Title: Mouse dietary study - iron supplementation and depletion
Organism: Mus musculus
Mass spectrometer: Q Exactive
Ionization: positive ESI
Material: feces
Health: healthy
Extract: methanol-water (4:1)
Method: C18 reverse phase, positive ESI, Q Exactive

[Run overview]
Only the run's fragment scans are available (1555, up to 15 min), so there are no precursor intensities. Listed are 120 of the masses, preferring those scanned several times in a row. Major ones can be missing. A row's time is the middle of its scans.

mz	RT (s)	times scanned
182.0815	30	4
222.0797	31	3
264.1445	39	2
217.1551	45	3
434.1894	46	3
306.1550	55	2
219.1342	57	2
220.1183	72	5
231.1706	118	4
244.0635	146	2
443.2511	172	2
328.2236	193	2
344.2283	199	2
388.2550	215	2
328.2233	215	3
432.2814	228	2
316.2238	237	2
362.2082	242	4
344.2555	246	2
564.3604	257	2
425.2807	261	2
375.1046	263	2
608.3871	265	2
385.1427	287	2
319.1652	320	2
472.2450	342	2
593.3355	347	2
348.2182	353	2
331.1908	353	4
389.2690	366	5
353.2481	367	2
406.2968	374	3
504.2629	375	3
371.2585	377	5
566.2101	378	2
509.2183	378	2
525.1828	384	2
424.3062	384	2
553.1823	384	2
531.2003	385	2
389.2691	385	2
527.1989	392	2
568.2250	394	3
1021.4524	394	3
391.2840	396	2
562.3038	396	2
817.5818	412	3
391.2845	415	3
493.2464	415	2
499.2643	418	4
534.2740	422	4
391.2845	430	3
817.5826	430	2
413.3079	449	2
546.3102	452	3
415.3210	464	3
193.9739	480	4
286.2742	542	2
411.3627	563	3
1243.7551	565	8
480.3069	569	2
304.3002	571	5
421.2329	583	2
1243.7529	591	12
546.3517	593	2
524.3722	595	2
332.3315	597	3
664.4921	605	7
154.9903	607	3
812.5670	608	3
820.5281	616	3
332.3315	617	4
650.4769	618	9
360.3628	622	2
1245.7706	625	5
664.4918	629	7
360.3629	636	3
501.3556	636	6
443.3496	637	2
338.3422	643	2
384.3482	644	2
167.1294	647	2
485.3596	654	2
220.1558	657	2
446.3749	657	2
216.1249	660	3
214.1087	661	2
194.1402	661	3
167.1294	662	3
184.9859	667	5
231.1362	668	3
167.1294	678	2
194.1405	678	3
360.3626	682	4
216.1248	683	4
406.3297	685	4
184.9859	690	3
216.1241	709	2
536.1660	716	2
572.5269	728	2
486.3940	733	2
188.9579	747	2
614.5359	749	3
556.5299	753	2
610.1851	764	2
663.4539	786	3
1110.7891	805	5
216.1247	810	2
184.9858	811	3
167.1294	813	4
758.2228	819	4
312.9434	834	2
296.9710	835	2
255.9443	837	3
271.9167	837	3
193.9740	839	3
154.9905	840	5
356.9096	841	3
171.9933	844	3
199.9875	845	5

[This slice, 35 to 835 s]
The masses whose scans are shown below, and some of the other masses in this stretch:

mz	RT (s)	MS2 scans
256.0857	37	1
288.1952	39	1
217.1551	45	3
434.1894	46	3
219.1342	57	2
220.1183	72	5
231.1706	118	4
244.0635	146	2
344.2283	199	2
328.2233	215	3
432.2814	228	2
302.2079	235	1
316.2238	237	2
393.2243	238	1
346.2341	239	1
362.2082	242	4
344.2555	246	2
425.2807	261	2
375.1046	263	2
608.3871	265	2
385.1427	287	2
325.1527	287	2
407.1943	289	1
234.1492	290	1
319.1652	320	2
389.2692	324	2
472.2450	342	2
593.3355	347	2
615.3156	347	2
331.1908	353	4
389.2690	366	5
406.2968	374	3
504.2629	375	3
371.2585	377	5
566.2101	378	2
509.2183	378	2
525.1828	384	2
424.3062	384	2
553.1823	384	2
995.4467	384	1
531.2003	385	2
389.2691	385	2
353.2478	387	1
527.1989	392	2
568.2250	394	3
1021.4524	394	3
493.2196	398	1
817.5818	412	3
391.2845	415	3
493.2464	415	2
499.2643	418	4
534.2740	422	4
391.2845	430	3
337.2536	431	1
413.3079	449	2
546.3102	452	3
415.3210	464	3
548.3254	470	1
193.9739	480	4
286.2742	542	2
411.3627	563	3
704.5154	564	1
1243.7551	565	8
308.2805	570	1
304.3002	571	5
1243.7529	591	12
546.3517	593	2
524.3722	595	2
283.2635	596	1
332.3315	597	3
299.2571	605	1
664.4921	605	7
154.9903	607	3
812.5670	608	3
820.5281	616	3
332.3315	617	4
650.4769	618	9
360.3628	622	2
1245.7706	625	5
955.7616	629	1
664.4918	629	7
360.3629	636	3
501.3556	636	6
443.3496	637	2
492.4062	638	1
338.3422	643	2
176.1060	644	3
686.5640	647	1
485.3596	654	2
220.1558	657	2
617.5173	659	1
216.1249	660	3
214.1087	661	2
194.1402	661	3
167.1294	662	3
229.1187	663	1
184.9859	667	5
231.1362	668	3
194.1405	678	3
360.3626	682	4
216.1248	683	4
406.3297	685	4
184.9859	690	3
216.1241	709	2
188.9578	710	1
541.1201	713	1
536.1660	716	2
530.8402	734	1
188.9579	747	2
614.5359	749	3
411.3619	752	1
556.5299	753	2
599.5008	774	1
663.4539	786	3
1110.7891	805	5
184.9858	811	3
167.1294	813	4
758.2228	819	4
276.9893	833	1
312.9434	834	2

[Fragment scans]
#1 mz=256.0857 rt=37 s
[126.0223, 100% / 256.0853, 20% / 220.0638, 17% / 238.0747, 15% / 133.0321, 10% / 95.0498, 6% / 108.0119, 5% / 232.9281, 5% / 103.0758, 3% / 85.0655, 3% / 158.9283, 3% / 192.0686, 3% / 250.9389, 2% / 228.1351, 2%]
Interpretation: [M+H]+ of C8H17NO6S, probably CC(C)(CO)C(O)C(=O)NCCS(=O)(=O)O. Confidence 0.73.
Chance of each structure for C8H17NO6S [M+H]+: CC(C)(CO)C(O)C(=O)NCCS(=O)(=O)O (0.73) | other (0.27)
Assigned peaks: 95.0498 = C6H7O+ | 108.0119 = C2H6NO2S+ | 126.0223 = C2H8NO3S+ | 133.0321 = C5H9O2S+ | 220.0638 = C8H14NO4S+ | 238.0747 = C8H16NO5S+ | 256.0853 = C8H18NO6S+ (precursor)

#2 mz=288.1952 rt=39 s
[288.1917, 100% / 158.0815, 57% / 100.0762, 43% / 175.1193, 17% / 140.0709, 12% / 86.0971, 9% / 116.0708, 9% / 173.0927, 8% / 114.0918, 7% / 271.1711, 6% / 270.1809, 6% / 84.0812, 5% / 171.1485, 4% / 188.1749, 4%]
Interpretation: Low-mass fragments fit 140.0709 C7H10NO2+, 116.0708 C5H10NO2+, 114.0918 C6H12NO+, 100.0762 C5H10NO+, 86.0971 C5H12N+, 84.0812 C5H10N+. Possible markers: 86.0971 (leucine or isoleucine immonium).

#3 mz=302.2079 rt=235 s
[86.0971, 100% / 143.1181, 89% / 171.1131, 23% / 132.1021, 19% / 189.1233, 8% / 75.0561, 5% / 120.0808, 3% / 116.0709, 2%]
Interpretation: C14H28N3O4+; most likely C14H27N3O4 as [M+H]+. No structure assigned. Confidence 0.99.
Chance of each structure for C14H27N3O4 [M+H]+: Gly-Ile-Ile, CCC(C)C(NC(=O)C(NC(=O)CN)C(C)CC)C(=O)O (0.17) | Gly-Leu-Ile, CCC(C)C(NC(=O)C(CC(C)C)NC(=O)CN)C(=O)O (0.05) | Gly-Ile-Leu, CCC(C)C(NC(=O)CN)C(=O)NC(CC(C)C)C(=O)O (0.04) | other (0.74)
Assigned peaks: 75.0561 = C2H7N2O+ | 86.0971 = C5H12N+ | 132.1021 = C6H14NO2+ | 143.1181 = C7H15N2O+ | 171.1131 = C8H15N2O2+ | 189.1233 = C8H17N2O3+

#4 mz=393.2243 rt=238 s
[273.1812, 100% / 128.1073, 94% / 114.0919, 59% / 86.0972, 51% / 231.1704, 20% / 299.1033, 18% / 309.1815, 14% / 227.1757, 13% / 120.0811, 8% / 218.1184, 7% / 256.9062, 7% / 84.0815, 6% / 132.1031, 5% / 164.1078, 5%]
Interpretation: C17H33N2O8+; most likely C17H32N2O8 as [M+H]+. No structure assigned. Confidence 0.85.
Assigned peaks: 84.0815 = C5H10N+ | 86.0972 = C5H12N+ | 114.0919 = C6H12NO+ | 120.0811 = C8H10N+ | 128.1073 = C7H14NO+ | 132.1031 = C6H14NO2+ | 164.1078 = C10H14NO+ | 227.1757 = C12H23N2O2+ | 231.1704 = C11H23N2O3+ | 273.1812 = C13H25N2O4+ | 309.1815 = C16H25N2O4+

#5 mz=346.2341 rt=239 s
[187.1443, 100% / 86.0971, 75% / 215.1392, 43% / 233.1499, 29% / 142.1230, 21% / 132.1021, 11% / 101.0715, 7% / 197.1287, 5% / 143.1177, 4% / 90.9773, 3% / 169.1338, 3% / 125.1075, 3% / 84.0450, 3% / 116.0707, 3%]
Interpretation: C16H32N3O5+; most likely C16H31N3O5 as [M+H]+. No structure assigned. Confidence 0.97.
Chance of each structure for C16H31N3O5 [M+H]+: Thr-Ile-Ile, CCC(C)C(NC(=O)C(NC(=O)C(N)C(C)O)C(C)CC)C(=O)O (0.13) | Thr-Ile-Leu, CCC(C)C(NC(=O)C(N)C(C)O)C(=O)NC(CC(C)C)C(=O)O (0.07) | Thr-Leu-Ile, CCC(C)C(NC(=O)C(CC(C)C)NC(=O)C(N)C(C)O)C(=O)O (0.05) | other (0.75)
Assigned peaks: 86.0971 = C5H12N+ | 101.0715 = C4H9N2O+ | 132.1021 = C6H14NO2+ | 142.1230 = C8H16NO+ | 143.1177 = C7H15N2O+ | 187.1443 = C9H19N2O2+ | 197.1287 = C10H17N2O2+ | 215.1392 = C10H19N2O3+ | 233.1499 = C10H21N2O4+

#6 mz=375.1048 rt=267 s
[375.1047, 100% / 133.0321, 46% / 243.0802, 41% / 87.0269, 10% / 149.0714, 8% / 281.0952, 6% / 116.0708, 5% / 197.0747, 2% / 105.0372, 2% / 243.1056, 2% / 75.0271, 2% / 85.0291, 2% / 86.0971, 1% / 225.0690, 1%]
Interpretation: Low-mass fragments fit 116.0708 C5H10NO2+. Formula candidates: C15H23N2O5S2+ 0.36.

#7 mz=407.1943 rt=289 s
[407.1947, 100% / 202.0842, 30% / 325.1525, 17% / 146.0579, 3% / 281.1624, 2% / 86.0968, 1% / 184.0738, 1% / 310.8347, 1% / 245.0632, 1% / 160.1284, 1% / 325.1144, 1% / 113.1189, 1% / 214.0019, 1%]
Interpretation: C22H28N2NaO4+; most likely C22H28N2O4 as [M+Na]+. No structure assigned. Another ion of the same compound would help confirm this. Confidence 0.84.
Assigned peaks: 146.0579 = C7H9NNaO+ | 202.0842 = C10H13NNaO2+ | 281.1624 = C16H22N2NaO+ | 325.1525 = C17H22N2NaO3+ | 407.1947 = C22H28N2NaO4+ (precursor)

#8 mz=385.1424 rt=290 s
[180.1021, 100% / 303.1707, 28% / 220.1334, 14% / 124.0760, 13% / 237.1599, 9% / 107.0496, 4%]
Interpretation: Low-mass fragments fit 124.0760 C7H10NO+. Formula candidates: C17H25N2O6S+ 0.22.

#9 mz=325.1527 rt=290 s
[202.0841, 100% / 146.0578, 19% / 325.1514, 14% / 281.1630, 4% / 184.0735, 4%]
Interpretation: C17H22N2NaO3+; most likely C17H22N2O3 as [M+Na]+. No structure assigned. Confidence 0.73.
Assigned peaks: 146.0578 = C7H9NNaO+ | 202.0841 = C10H13NNaO2+ | 325.1514 = C17H22N2NaO3+ (precursor)

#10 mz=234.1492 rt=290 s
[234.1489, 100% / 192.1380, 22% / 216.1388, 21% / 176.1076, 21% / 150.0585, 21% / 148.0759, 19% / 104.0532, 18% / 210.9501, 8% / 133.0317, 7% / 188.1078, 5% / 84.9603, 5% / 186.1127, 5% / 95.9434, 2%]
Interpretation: The ion is C14H20NO2+. This scan alone may not settle the call. Confidence 0.95.
Assigned peaks: 148.0759 = C9H10NO+ | 176.1076 = C11H14NO+ | 188.1078 = C12H14NO+ | 192.1380 = C12H18NO+ | 216.1388 = C14H18NO+ | 234.1489 = C14H20NO2+ (precursor)

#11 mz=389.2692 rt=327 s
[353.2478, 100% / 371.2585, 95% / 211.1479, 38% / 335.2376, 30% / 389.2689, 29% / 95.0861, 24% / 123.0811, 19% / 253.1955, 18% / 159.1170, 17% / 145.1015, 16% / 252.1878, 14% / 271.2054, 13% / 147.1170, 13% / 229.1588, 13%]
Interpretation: C24H37O4+; most likely C24H40O6 as [M+H-2H2O]+. No structure assigned. Confidence 0.84.
Chance of each structure: 3beta,7alpha,12alpha-Trihydroxychol-5-en-24-oic Acid, CC(CCC(=O)O)C1CCC2C3C(O)C=C4CC(O)CCC4(C)C3CC(O)C12C as [M+H-H2O]+ (0.11) | CC(CCC(=O)O)C1CCC2C3C(O)C(O)C4CC(O)CCC4(C)C3CC(O)C12C as [M+H-2H2O]+ (0.05) | CC(CCC(=O)O)C1CCC2C3C(=O)C(O)C4CC(O)CCC4(C)C3CCC12C as [M+H-H2O]+ (0.04) | other (0.80)
Assigned peaks: 95.0861 = C7H11+ | 123.0811 = C8H11O+ | 145.1015 = C11H13+ | 147.1170 = C11H15+ | 159.1170 = C12H15+ | 229.1588 = C16H21O+ | 252.1878 = C19H24+• | 253.1955 = C19H25+ | 335.2376 = C24H31O+ | 353.2478 = C24H33O2+ | 371.2585 = C24H35O3+ | 389.2689 = C24H37O4+ (precursor)

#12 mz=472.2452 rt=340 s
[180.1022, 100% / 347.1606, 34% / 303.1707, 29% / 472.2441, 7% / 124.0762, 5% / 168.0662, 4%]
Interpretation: Low-mass fragments fit 124.0762 C7H10NO+. Formula candidates: C25H34N3O6+ 0.46.

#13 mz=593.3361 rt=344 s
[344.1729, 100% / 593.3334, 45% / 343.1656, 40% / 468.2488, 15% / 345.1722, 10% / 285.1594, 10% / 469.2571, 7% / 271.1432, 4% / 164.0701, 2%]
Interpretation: C33H45N4O6+; most likely C33H44N4O6 as [M+H]+. No structure assigned. Confidence 0.74.
Chance of each structure for C33H44N4O6 [M+H]+: CCC1=C(C)C(Cc2[nH]c(C=C3N=C(CC4NC(=O)C(C)C4CC)C(C)=C3CCC(=O)O)c(CCC(=O)O)c2C)NC1=O (in silico) (0.16) | other (0.84)
Assigned peaks: 343.1656 = C19H23N2O4+ | 344.1729 = C19H24N2O4+• | 593.3334 = C33H45N4O6+ (precursor)

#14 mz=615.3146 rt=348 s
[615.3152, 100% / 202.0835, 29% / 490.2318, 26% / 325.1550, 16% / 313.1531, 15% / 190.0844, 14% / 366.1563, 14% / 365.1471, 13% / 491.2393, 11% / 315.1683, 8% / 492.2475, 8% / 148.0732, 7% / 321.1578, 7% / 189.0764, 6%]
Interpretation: Appears at about the same time as scan 13, and together they fit one molecule, C33H44N4O6, as [M+H]+ there and [M+Na]+ here. [M+Na]+ of C33H44N4O6; best candidate, uncertain: Urobilinogen, CCC1=C(C)C(Cc2[nH]c(Cc3[nH]c(CC4NC(=O)C(C)=C4CC)c(C)c3CCC(=O)O)c(CCC(=O)O)c2C)NC1=O. Confidence 0.61. Class: Tetrapyrroles and derivatives.
Chance of each structure for C33H44N4O6 [M+Na]+: Urobilinogen, CCC1=C(C)C(Cc2[nH]c(Cc3[nH]c(CC4NC(=O)C(C)=C4CC)c(C)c3CCC(=O)O)c(CCC(=O)O)c2C)NC1=O (0.61) | CCC1=C(C)C(Cc2[nH]c(Cc3[nH]c(CC4NC(=O)C(CC)=C4C)c(C)c3CCC(=O)O)c(CCC(=O)O)c2C)NC1=O (0.04) | other (0.35)
Assigned peaks: 190.0844 = C9H13NNaO2+ | 202.0835 = C7H12N3O4+ | 325.1550 = C19H21N2O3+ | 366.1563 = C19H23N2NaO4+• | 490.2318 = C26H33N3NaO5+ | 491.2393 = C26H34N3NaO5+• | 492.2475 = C26H35N3NaO5+ | 615.3152 = C33H44N4NaO6+ (precursor)

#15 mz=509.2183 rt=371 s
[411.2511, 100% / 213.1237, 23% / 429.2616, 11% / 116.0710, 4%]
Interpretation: Tentative composition C24H38NaO8S+. Confidence 0.72.
Chance of each structure for C24H38O8S [M+Na]+: CC(CCC(=O)O)C1CCC2C3C(O)CC4CC(OS(=O)(=O)O)CCC4(C)C3CC(=O)C12C (in silico) (0.06) | CC(CCC(=O)O)C1CCC2C3C(OS(=O)(=O)O)CC4CC(=O)CCC4(C)C3CC(O)C12C (0.04) | other (0.90)
Assigned peaks: 411.2511 = C24H36NaO4+ | 429.2616 = C24H38NaO5+

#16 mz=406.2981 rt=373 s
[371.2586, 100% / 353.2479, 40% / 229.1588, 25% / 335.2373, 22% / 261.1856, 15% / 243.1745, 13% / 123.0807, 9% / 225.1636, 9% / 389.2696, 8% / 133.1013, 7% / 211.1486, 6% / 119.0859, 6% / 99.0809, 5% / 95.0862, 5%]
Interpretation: Low-mass fragments fit 133.1013 C10H13+, 123.0807 C8H11O+, 119.0859 C9H11+, 99.0809 C6H11O+, 95.0862 C7H11+.

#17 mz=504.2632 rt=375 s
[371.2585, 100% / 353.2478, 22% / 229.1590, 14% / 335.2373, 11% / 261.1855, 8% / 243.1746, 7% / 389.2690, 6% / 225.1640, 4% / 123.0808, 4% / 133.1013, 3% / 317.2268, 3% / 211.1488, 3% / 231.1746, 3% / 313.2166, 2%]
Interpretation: The ion is C24H42NO8S+.

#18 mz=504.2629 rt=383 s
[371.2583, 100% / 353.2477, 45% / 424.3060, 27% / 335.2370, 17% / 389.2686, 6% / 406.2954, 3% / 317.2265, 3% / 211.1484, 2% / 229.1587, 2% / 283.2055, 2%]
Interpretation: Tentative composition C24H42NO8S+.

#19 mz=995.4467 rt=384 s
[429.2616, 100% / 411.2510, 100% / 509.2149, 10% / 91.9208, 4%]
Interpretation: C48H76NaO16S2+; most likely C24H38O8S as [2M+Na]+. No structure assigned. Another ion of the same compound would help confirm this. Confidence 0.81.
Assigned peaks: 411.2510 = C24H36NaO4+

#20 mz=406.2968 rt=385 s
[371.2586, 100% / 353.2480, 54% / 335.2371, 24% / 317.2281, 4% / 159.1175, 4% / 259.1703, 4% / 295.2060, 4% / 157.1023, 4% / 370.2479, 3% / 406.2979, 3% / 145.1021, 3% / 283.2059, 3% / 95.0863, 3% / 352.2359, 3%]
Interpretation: C24H40NO4+; most likely C24H36O4 as [M+NH4]+. No structure assigned. Confidence 0.82. Class: Steroids and steroid derivatives.
Assigned peaks: 159.1175 = C12H15+ | 317.2281 = C24H29+ | 335.2371 = C24H31O+ | 353.2480 = C24H33O2+ | 371.2586 = C24H35O3+ | 406.2979 = C24H40NO4+ (precursor)

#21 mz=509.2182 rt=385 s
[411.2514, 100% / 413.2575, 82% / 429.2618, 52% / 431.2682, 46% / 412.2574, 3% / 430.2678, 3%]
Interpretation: The ion is C24H38NaO8S+. This scan alone may not settle the call. Confidence 0.93.
Assigned peaks: 411.2514 = C24H36NaO4+ | 429.2618 = C24H38NaO5+

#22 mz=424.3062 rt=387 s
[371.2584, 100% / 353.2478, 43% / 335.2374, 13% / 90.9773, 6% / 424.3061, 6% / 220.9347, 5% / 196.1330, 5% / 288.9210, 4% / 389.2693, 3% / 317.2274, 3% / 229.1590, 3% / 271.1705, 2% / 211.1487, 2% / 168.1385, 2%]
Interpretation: [M+NH4]+ of C24H38O5; best candidate, uncertain: 7-Ketodeoxycholic acid, CC(CCC(=O)O)C1CCC2C3C(=O)CC4CC(O)CCC4(C)C3CC(O)C12C. This scan alone may not settle the call. Confidence 0.52.
Chance of each structure for C24H38O5 [M+NH4]+: 7-Ketodeoxycholic acid, CC(CCC(=O)O)C1CCC2C3C(=O)CC4CC(O)CCC4(C)C3CC(O)C12C (0.52) | CC(CCC(=O)O)C1CCC2C3C(=O)CC4CC(O)CCC4(C)C3C(O)CC12C (0.04) | other (0.44)
Assigned peaks: 196.1330 = C11H18NO2+ | 335.2374 = C24H31O+ | 353.2478 = C24H33O2+ | 371.2584 = C24H35O3+ | 424.3061 = C24H42NO5+ (precursor)

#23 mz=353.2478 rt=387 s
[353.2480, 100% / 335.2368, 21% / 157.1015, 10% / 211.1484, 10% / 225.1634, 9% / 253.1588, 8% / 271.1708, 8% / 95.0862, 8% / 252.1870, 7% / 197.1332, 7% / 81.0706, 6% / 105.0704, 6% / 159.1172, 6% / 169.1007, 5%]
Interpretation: The ion is C24H33O2+. Confidence 0.99. Class: Steroids and steroid derivatives. Possibly formed in the source.
Assigned peaks: 81.0706 = C6H9+ | 95.0862 = C7H11+ | 105.0704 = C8H9+ | 157.1015 = C12H13+ | 159.1172 = C12H15+ | 197.1332 = C15H17+ | 211.1484 = C16H19+ | 253.1588 = C18H21O+ | 271.1708 = C18H23O2+ | 353.2480 = C24H33O2+ (precursor)

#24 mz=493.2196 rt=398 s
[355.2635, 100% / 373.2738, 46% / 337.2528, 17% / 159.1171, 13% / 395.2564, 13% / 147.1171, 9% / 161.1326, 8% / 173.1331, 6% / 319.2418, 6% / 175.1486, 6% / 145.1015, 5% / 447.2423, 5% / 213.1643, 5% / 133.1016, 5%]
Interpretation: Low-mass fragments fit 173.1331 C13H17+, 161.1326 C12H17+, 159.1171 C12H15+, 147.1171 C11H15+, 145.1015 C11H13+. Formula candidates: C25H37N2O4S2+ 0.46.

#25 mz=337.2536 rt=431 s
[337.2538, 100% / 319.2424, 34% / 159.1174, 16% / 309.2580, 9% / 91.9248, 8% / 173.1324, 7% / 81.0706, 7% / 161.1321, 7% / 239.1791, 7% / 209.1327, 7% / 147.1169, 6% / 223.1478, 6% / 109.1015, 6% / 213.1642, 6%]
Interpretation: C24H33O+; most likely C24H36O3 as [M+H-2H2O]+. No structure assigned. This scan alone may not settle the call. Confidence 0.82.
Chance of each structure for C24H36O3 [M+H-2H2O]+: CC(CCC=O)C1CCC2C3C(=O)CC4CC(=O)CCC4(C)C3CCC12C (0.11) | CC(CCC=O)C1CC=C2C3=C(CC(O)C21C)C1(C)CCC(O)CC1CC3 (in silico) (0.03) | other (0.86)
Assigned peaks: 81.0706 = C6H9+ | 109.1015 = C8H13+ | 147.1169 = C11H15+ | 159.1174 = C12H15+ | 161.1321 = C12H17+ | 173.1324 = C13H17+ | 209.1327 = C16H17+ | 213.1642 = C16H21+ | 309.2580 = C23H33+ | 319.2424 = C24H31+ | 337.2538 = C24H33O+ (precursor)

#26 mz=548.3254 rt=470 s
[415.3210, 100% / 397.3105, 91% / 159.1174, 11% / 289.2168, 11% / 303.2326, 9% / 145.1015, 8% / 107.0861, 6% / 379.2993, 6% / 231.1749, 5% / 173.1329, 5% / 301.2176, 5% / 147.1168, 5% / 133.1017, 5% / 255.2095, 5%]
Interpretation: C27H50NO8S+; most likely C27H46O8S as [M+NH4]+. No structure assigned.

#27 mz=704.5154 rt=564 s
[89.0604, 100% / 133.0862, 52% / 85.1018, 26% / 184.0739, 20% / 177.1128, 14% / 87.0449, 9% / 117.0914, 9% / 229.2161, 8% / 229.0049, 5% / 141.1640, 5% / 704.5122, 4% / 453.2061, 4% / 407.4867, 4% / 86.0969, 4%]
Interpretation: Tentatively CCCCCCCCCCOCCOCCOCCOCCOCCOCCOCCOCCOCCOCCOCCOCCO or a related isomer (C34H70O13, [M+NH4]+). Confidence 0.52.
Assigned peaks: 85.1018 = C6H13+ | 87.0449 = C4H7O2+ | 89.0604 = C4H9O2+ | 117.0914 = C6H13O2+ | 133.0862 = C6H13O3+ | 141.1640 = C10H21+ | 177.1128 = C8H17O4+ | 229.2161 = C14H29O2+ | 704.5122 = C34H74NO13+ (precursor)

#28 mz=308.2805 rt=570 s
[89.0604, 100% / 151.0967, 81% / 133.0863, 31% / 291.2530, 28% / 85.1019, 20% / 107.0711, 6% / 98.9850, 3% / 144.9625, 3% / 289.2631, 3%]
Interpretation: Tentatively 2-[2-(2-decoxyethoxy)ethoxy]ethanol, CCCCCCCCCCOCCOCCOCCO or a related isomer (C16H34O4, [M+NH4]+). Confidence 0.56. Class: Organooxygen compounds.
Assigned peaks: 85.1019 = C6H13+ | 107.0711 = C4H11O3+ | 151.0967 = C6H15O4+ | 291.2530 = C16H35O4+

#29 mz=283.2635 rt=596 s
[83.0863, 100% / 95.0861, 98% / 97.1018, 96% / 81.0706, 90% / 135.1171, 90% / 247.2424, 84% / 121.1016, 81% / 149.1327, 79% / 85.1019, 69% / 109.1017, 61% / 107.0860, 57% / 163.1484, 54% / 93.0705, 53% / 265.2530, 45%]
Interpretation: C18H35O2+; most likely C18H34O2 as [M+H]+. No structure assigned. Confidence 0.87.
Assigned peaks: 81.0706 = C6H9+ | 83.0863 = C6H11+ | 85.1019 = C6H13+ | 93.0705 = C7H9+ | 95.0861 = C7H11+ | 97.1018 = C7H13+ | 107.0860 = C8H11+ | 109.1017 = C8H13+ | 121.1016 = C9H13+ | 135.1171 = C10H15+ | 149.1327 = C11H17+ | 247.2424 = C18H31+ | 265.2530 = C18H33O+

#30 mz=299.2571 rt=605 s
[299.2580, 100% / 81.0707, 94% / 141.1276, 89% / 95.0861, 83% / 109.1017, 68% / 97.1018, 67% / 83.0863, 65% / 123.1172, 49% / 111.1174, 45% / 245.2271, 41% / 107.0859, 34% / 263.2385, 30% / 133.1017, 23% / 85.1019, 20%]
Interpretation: [M+H]+ of C18H34O3; best candidate, uncertain: 10-Oxooctadecanoic acid, CCCCCCCCC(=O)CCCCCCCCC(=O)O. Confidence 0.62.
Chance of each structure for C18H34O3 [M+H]+: 10-Oxooctadecanoic acid, CCCCCCCCC(=O)CCCCCCCCC(=O)O (0.62) | other (0.38)
Assigned peaks: 81.0707 = C6H9+ | 83.0863 = C6H11+ | 85.1019 = C6H13+ | 95.0861 = C7H11+ | 97.1018 = C7H13+ | 107.0859 = C8H11+ | 109.1017 = C8H13+ | 111.1174 = C8H15+ | 123.1172 = C9H15+ | 133.1017 = C10H13+ | 141.1276 = C9H17O+ | 245.2271 = C18H29+ | 263.2385 = C18H31O+ | 299.2580 = C18H35O3+ (precursor)

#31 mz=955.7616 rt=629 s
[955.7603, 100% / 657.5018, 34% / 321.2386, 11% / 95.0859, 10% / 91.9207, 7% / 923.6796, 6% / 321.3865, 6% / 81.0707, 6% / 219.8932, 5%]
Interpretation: Tentative composition C57H104NaO9+. This scan alone may not settle the call.

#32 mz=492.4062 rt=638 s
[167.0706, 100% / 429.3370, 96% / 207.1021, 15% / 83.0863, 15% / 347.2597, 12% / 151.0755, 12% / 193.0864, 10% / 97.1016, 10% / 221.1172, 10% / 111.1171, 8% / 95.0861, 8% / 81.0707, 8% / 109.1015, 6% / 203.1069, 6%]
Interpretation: Tentative composition C30H54NO4+. Confidence 0.53.
Assigned peaks: 81.0707 = C6H9+ | 83.0863 = C6H11+ | 95.0861 = C7H11+ | 97.1016 = C7H13+ | 109.1015 = C8H13+ | 111.1171 = C8H15+ | 151.0755 = C9H11O2+ | 167.0706 = C9H11O3+ | 193.0864 = C11H13O3+ | 203.1069 = C13H15O2+ | 207.1021 = C12H15O3+ | 221.1172 = C13H17O3+ | 347.2597 = C22H35O3+ | 429.3370 = C28H45O3+

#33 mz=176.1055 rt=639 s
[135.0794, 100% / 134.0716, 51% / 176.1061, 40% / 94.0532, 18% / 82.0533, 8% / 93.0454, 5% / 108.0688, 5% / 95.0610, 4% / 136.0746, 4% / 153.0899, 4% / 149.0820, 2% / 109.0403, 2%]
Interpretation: Low-mass fragments fit 134.0716 C7H8N3+.

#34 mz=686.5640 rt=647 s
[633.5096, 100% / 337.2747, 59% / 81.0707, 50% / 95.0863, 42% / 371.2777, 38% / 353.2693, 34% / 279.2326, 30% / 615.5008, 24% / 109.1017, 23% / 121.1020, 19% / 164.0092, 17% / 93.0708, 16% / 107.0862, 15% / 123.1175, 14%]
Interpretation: Low-mass fragments fit 123.1175 C9H15+, 121.1020 C9H13+, 109.1017 C8H13+, 107.0862 C8H11+, 95.0863 C7H11+, 93.0708 C7H9+, 81.0707 C6H9+.

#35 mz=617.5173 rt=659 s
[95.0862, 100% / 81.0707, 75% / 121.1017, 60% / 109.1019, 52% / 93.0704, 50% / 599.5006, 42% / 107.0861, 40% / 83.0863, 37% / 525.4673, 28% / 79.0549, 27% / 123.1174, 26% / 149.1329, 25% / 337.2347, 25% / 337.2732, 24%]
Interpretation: Tentative composition C39H69O5+. Confidence 0.70.
Assigned peaks: 79.0549 = C6H7+ | 81.0707 = C6H9+ | 83.0863 = C6H11+ | 93.0704 = C7H9+ | 95.0862 = C7H11+ | 107.0861 = C8H11+ | 109.1019 = C8H13+ | 121.1017 = C9H13+ | 123.1174 = C9H15+ | 149.1329 = C11H17+ | 525.4673 = C36H61O2+

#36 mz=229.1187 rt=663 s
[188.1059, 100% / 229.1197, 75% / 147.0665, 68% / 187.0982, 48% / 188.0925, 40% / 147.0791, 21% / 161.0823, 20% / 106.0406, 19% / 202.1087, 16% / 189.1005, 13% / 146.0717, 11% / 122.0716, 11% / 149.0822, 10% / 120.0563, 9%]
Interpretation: Tentative composition C11H13N6+. Confidence 0.57.
Assigned peaks: 106.0406 = C5H4N3+ | 120.0563 = C6H6N3+ | 122.0716 = C6H8N3+ | 146.0717 = C8H8N3+ | 147.0665 = C7H7N4+ | 147.0791 = C8H9N3+• | 149.0822 = C7H9N4+ | 161.0823 = C8H9N4+ | 187.0982 = C10H11N4+ | 188.1059 = C10H12N4+• | 202.1087 = C10H12N5+ | 229.1197 = C11H13N6+ (precursor)

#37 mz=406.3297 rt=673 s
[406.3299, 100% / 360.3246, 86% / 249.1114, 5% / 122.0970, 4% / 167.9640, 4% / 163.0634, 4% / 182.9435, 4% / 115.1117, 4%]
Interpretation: Tentative composition C23H45NNaO3+. Confidence 0.66.
Assigned peaks: 115.1117 = C7H15O+ | 122.0970 = C8H12N+ | 360.3246 = C22H43NNaO+ | 406.3299 = C23H45NNaO3+ (precursor)

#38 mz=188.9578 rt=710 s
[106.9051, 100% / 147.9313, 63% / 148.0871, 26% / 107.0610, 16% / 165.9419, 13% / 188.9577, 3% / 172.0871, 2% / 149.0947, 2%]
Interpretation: Not annotated.

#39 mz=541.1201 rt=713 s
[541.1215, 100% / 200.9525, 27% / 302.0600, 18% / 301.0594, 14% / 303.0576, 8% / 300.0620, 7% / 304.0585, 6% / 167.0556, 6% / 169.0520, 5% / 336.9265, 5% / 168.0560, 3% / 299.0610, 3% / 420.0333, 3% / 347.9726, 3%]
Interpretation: Low-mass fragments fit 168.0560 C10H6N3+.

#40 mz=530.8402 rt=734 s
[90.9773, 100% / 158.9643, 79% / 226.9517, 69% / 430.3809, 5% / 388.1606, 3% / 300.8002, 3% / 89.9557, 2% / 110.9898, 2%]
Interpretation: Reads as salt cluster ion (C5H9O12Cl2Na7K+). Confidence 0.85.

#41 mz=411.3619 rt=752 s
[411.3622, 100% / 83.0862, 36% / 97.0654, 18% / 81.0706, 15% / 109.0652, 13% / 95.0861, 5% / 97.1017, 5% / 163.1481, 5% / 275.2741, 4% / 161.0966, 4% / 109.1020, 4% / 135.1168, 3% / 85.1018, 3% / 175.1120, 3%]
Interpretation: The ion is C29H47O+. Confidence 0.95. Class: Steroids and steroid derivatives. This scan alone may not settle the call.
Assigned peaks: 81.0706 = C6H9+ | 83.0862 = C6H11+ | 85.1018 = C6H13+ | 95.0861 = C7H11+ | 97.0654 = C6H9O+ | 97.1017 = C7H13+ | 109.0652 = C7H9O+ | 109.1020 = C8H13+ | 135.1168 = C10H15+ | 161.0966 = C11H13O+ | 163.1481 = C12H19+ | 175.1120 = C12H15O+ | 275.2741 = C20H35+ | 411.3622 = C29H47O+ (precursor)

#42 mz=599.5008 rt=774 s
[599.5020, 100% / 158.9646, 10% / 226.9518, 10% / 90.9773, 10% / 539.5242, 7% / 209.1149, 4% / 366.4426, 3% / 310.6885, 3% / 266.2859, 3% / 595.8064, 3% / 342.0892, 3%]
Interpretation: Likely inorganic or metal-containing ion. Confidence 0.65.

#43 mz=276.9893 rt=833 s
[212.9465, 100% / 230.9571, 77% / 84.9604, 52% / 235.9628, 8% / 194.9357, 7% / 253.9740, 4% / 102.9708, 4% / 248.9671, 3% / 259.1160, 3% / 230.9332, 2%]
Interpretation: Likely inorganic or metal-containing ion. Confidence 0.80.

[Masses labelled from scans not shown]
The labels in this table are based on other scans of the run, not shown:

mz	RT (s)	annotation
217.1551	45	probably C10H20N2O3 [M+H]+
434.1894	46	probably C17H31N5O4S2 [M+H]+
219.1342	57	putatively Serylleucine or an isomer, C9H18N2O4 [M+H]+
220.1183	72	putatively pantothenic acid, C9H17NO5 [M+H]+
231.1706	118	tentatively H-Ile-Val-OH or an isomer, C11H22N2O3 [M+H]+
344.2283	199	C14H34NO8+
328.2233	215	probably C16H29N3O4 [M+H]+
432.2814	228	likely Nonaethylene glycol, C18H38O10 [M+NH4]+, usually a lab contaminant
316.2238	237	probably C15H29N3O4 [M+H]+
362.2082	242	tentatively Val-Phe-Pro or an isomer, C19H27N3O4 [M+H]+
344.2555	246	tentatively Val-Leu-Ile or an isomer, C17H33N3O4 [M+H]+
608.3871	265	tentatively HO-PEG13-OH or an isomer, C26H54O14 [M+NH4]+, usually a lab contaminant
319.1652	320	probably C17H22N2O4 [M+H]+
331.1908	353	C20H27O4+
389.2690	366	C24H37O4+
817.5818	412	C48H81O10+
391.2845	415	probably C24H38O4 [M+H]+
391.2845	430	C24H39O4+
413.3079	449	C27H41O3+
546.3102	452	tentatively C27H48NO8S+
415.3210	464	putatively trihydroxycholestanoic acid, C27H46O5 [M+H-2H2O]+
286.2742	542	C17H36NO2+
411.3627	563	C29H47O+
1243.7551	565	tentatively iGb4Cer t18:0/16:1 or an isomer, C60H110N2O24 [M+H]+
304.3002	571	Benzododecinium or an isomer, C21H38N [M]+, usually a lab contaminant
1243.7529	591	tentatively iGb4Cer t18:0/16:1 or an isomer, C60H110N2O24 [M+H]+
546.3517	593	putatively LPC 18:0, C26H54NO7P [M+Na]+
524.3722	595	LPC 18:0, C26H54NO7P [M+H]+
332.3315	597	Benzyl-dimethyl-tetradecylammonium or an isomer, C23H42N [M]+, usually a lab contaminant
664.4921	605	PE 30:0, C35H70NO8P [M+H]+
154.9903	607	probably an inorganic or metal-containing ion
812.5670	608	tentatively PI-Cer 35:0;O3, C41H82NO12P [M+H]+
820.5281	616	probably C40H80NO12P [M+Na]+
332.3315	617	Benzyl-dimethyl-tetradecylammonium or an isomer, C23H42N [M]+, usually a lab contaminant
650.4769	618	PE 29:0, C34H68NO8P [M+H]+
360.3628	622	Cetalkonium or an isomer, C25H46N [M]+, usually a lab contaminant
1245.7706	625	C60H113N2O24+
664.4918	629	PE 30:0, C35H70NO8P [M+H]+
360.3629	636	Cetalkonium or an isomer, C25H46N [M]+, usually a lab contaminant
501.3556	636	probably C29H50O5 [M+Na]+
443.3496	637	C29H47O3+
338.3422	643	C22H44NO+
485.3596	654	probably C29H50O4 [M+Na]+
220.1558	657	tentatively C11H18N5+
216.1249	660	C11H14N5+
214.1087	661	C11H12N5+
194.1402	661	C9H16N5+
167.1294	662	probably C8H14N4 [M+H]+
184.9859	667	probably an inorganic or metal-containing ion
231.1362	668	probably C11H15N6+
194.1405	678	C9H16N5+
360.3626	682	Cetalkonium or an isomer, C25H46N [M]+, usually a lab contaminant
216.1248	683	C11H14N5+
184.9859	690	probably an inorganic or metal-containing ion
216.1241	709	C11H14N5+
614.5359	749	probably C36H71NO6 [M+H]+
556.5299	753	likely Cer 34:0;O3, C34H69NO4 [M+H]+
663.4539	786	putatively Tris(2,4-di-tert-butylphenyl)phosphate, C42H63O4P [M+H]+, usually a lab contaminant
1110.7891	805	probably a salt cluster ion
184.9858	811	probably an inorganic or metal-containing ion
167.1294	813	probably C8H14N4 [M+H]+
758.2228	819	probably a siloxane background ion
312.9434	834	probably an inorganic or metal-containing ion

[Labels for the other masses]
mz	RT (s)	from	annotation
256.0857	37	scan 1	likely CC(C)(CO)C(O)C(=O)NCCS(=O)(=O)O, C8H17NO6S [M+H]+
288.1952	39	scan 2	unknown
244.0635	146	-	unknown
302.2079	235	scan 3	probably C14H27N3O4 [M+H]+
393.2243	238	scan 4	probably C17H32N2O8 [M+H]+
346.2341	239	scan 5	probably C16H31N3O5 [M+H]+
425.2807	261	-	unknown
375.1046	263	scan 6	unknown
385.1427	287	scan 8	unknown
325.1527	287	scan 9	probably C17H22N2O3 [M+Na]+
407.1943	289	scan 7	probably C22H28N2O4 [M+Na]+
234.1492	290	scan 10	probably C14H20NO2+
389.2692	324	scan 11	probably C24H40O6 [M+H-2H2O]+
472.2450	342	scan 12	unknown
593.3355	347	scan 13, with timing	probably [M+H]+ of the molecule that gives 615.3156 (tentatively Urobilinogen)
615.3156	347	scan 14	tentatively Urobilinogen, C33H44N4O6 [M+Na]+
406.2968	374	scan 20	probably C24H36O4 [M+NH4]+
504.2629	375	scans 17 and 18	probably C24H42NO8S+
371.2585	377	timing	probably [M+H-H2O]+ of the molecule that gives 406.2968 (C24H36O4)
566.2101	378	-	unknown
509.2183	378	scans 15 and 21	tentatively C24H38NaO8S+
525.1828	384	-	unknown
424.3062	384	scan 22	tentatively 7-Ketodeoxycholic acid, C24H38O5 [M+NH4]+
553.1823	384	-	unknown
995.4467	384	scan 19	probably C24H38O8S [2M+Na]+
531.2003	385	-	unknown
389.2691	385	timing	probably [M+H-H2O]+ of the molecule that gives 424.3062 (tentatively 7-Ketodeoxycholic acid)
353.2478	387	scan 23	C24H33O2+
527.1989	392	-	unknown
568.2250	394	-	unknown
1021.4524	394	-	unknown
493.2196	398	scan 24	unknown
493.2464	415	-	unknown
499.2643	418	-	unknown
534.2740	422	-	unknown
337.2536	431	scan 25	probably C24H36O3 [M+H-2H2O]+
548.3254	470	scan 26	probably C27H46O8S [M+NH4]+
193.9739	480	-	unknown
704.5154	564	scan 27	tentatively CCCCCCCCCCOCCOCCOCCOCCOCCOCCOCCOCCOCCOCCOCCOCCO or an isomer, C34H70O13 [M+NH4]+, usually a lab contaminant
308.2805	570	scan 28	tentatively 2-[2-(2-decoxyethoxy)ethoxy]ethanol or an isomer, C16H34O4 [M+NH4]+, usually a lab contaminant
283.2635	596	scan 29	probably C18H34O2 [M+H]+
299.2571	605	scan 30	tentatively 10-Oxooctadecanoic acid, C18H34O3 [M+H]+
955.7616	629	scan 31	tentatively C57H104NaO9+
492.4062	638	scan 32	tentatively C30H54NO4+
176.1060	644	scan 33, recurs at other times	unknown (perhaps background, or a peak's tail)
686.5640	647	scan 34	unknown
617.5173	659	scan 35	tentatively C39H69O5+
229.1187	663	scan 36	tentatively C11H13N6+
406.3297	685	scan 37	tentatively C23H45NNaO3+
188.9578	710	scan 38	unknown
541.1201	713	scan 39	unknown
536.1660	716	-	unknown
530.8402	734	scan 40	probably a salt cluster ion
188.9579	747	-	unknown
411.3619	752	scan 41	probably C29H47O+
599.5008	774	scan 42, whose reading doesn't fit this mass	unknown
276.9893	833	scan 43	probably an inorganic or metal-containing ion

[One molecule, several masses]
- At 347 s, 2 masses probably come from one molecule, tentatively Urobilinogen (C33H44N4O6): 615.3156 [M+Na]+ and 593.3355 [M+H]+.
- At 374 s, 2 masses probably come from one molecule, C24H36O4: 406.2968 [M+NH4]+ and 371.2585 [M+H-H2O]+.
- At 384 s, 2 masses probably come from one molecule, tentatively 7-Ketodeoxycholic acid (C24H38O5): 424.3062 [M+NH4]+ and 389.2691 [M+H-H2O]+.